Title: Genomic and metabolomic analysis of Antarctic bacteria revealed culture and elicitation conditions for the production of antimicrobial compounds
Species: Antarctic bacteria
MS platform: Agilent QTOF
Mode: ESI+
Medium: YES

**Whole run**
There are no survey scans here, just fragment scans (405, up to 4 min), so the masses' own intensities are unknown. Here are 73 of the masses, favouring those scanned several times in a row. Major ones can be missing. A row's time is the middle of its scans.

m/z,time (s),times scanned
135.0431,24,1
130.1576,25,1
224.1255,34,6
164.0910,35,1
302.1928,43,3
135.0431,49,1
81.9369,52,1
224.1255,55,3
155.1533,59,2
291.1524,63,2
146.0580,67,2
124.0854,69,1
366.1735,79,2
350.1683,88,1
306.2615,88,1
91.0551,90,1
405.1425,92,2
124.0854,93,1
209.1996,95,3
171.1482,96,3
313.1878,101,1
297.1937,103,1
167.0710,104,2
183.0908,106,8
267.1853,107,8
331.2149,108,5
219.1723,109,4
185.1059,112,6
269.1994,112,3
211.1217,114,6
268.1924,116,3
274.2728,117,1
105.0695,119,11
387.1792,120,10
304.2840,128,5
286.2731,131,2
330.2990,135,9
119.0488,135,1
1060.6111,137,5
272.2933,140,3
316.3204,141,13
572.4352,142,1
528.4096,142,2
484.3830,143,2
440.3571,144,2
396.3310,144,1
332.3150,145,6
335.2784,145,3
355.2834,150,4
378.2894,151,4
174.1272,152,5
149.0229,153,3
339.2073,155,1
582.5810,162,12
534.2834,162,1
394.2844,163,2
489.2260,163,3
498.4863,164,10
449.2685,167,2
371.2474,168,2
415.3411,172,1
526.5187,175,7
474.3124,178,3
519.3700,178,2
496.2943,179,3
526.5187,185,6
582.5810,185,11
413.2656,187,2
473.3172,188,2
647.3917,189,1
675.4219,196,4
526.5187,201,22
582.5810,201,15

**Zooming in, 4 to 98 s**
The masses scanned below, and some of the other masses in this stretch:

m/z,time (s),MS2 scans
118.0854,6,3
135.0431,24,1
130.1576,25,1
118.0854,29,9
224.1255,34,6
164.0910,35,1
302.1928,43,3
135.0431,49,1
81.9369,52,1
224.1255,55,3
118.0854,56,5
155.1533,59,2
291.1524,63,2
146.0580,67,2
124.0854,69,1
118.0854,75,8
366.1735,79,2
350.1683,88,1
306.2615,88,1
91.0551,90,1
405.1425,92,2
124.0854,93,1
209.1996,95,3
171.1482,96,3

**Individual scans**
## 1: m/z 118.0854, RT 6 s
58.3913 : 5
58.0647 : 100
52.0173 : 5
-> The ion is C5H12NO2+. A better scan would help confirm this. Estimated probability 0.97.
Assigned peaks:
- 52.0173 C3H2N+
- 58.0647 C3H8N+

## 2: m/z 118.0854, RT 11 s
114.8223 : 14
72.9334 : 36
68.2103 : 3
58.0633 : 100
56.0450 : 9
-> The ion is C5H12NO2+. Estimated probability 0.97.
Assigned peaks:
- 58.0633 C3H8N+

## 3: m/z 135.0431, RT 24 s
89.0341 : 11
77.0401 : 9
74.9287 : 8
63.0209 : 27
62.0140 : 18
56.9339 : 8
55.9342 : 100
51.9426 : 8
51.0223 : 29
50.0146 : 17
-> Best ion formula, uncertain: C8H7O2+. Much of the strong signal is not assigned to this ion.

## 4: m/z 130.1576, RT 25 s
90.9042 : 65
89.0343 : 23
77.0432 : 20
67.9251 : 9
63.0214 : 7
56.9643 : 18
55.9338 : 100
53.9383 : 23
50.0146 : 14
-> Best ion formula, uncertain: C8H20N+. A better scan would help confirm this. Much of the strong signal is not assigned to this ion.

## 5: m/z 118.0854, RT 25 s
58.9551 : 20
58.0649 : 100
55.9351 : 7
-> The ion is C5H12NO2+. Estimated probability 0.98.
Assigned peaks:
- 58.0649 C3H8N+

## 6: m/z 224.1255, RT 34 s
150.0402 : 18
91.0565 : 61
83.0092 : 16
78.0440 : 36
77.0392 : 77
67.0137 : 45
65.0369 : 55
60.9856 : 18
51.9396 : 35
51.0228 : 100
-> The ion is C12H18NO3+. A better scan would help confirm this. Much of the strong signal is not assigned to this ion.

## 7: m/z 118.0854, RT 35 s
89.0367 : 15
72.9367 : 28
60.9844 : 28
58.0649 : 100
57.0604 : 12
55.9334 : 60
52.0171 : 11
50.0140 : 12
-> The ion is C5H12NO2+. Much of the strong signal is not assigned to this ion.

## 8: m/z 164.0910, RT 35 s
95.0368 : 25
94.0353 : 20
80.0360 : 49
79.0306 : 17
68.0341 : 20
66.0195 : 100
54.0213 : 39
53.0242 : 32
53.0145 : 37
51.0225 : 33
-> Likely formula C7H9N5 ([M+H]+, ion C7H10N5+). Estimated probability 0.73.
Candidates for C7H9N5 [M+H]+, with the chance of each:
- 6-dimethylaminopurine, CN(C)c1ncnc2nc[nH]c12 0.24
- not listed 0.76
Assigned peaks:
- 51.0225 C4H3+
- 53.0145 C2HN2+

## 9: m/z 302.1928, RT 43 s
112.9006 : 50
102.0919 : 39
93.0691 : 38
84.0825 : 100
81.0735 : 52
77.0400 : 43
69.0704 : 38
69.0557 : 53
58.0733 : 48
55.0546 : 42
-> Best ion formula, uncertain: C15H28NO5+. A better scan would help confirm this.

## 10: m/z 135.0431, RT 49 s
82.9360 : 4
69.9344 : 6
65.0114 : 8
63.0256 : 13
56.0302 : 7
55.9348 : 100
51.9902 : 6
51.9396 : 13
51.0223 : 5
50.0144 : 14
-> Best ion formula, uncertain: C8H7O2+. This ion alone may not settle the call. Much of the strong signal is not assigned to this ion.

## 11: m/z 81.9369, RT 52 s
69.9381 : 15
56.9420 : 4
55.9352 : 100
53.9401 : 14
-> Reads as inorganic or metal-containing ion. Estimated probability 0.80.

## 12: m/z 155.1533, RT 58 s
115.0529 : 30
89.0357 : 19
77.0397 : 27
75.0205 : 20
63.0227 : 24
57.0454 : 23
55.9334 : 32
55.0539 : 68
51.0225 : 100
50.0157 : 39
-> Likely formula C9H18N2 ([M+H]+, ion C9H19N2+). Estimated probability 0.82.
Assigned peaks:
- 51.0225 C4H3+
- 55.0539 C4H7+
- 57.0454 C2H5N2+
- 63.0227 C5H3+
- 77.0397 C6H5+

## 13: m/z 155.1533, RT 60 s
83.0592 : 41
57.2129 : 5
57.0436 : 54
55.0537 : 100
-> Likely formula C9H18N2 ([M+H]+, ion C9H19N2+). Estimated probability 0.95.
Candidates for C9H18N2 [M+H]+, with the chance of each:
- 2-(2,3,3-trimethylbutan-2-ylamino)acetonitrile, CC(C)(C)C(C)(C)NCC#N 0.07
- 5,5-di(propan-2-yl)-1,4-dihydroimidazole, CC(C)C1(C(C)C)CN=CN1 0.03
- not listed 0.90
Assigned peaks:
- 55.0537 C4H7+
- 57.0436 C2H5N2+
- 83.0592 C4H7N2+

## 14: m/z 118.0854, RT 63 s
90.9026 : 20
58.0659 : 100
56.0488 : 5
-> The ion is C5H12NO2+. Estimated probability 0.90.
Assigned peaks:
- 56.0488 C3H6N+
- 58.0659 C3H8N+

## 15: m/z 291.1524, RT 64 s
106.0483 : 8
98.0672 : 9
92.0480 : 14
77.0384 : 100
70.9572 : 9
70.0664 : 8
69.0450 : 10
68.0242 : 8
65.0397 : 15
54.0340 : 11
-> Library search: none. No formula scored well. Fragments with one fitting formula: 106.0483 C3H8NO3+, 70.0664 C4H8N+, 69.0450 C3H5N2+, 65.0397 C5H5+, 54.0340 C3H4N+.

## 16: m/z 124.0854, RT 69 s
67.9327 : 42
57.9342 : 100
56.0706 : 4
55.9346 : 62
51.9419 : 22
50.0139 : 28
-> Reads as inorganic or metal-containing ion. Estimated probability 0.80.

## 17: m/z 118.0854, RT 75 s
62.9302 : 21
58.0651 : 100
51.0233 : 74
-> The ion is C5H12NO2+. Estimated probability 0.97.
Assigned peaks:
- 51.0233 C4H3+
- 58.0651 C3H8N+

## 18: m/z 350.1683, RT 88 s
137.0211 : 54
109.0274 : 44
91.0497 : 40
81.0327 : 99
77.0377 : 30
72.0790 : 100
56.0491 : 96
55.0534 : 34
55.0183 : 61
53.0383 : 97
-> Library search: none. No formula scored well. Fragments with one fitting formula: 72.0790 C4H10N+, 56.0491 C3H6N+, 55.0534 C4H7+, 55.0183 C3H3O+.

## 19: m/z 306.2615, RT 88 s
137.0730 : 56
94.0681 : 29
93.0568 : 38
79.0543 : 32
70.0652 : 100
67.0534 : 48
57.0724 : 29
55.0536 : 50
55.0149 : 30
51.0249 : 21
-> Best ion formula, uncertain: C16H36NO4+. A better scan would help confirm this. Estimated probability 0.84.
Assigned peaks:
- 55.0536 C4H7+
- 67.0534 C5H7+
- 70.0652 C4H8N+
- 79.0543 C6H7+

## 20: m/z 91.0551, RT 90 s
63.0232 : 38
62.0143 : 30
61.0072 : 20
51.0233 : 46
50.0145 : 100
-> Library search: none. Candidate ion formulas, none certain: C7H7+ 0.60. Under C7H7+: assigned ions: 63.0232 C5H3+, 51.0233 C4H3+. Losses from the precursor: C2H4 to 63.0232.

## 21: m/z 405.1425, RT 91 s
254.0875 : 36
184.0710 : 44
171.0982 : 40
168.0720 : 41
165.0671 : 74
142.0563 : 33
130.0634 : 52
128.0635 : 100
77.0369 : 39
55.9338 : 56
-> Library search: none. No formula scored well.

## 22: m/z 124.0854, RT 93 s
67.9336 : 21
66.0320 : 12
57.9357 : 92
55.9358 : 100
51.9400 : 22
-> Reads as inorganic or metal-containing ion. A better scan would help confirm this. Estimated probability 0.68.

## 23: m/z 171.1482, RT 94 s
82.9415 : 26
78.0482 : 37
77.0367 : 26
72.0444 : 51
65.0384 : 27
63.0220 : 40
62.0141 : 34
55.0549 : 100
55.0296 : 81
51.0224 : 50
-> Likely formula C9H18N2O ([M+H]+, ion C9H19N2O+). A better scan would help confirm this. Estimated probability 0.86.
Assigned peaks:
- 51.0224 C4H3+
- 55.0296 C2H3N2+
- 55.0549 C4H7+
- 63.0220 C5H3+
- 65.0384 C5H5+
- 72.0444 C3H6NO+
- 77.0367 C6H5+

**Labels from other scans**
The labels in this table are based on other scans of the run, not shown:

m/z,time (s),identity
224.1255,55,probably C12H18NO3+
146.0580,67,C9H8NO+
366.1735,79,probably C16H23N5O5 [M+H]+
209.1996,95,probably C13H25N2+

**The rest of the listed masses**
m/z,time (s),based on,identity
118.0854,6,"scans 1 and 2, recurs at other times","probably C5H12NO2+ (perhaps background, or a peak's tail)"
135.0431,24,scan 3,tentatively C8H7O2+ (the spectrum may be mixed)
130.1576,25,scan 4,tentatively C8H20N+ (the spectrum may be mixed)
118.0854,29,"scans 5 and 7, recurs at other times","C5H12NO2+ (perhaps background, or a peak's tail)"
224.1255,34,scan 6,probably C12H18NO3+ (the spectrum may be mixed)
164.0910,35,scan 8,probably C7H9N5 [M+H]+
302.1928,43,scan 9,tentatively C15H28NO5+
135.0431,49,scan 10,tentatively C8H7O2+ (the spectrum may be mixed)
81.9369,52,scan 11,probably an inorganic or metal-containing ion
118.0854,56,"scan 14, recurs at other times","C5H12NO2+ (perhaps background, or a peak's tail)"
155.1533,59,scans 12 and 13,probably C9H18N2 [M+H]+
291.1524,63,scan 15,no label
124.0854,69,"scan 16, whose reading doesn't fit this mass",no label
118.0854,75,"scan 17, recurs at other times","C5H12NO2+ (perhaps background, or a peak's tail)"
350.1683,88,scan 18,no label
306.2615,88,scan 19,tentatively C16H36NO4+
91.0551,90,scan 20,no label
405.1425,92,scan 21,no label
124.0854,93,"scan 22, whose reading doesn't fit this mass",no label
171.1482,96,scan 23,probably C9H18N2O [M+H]+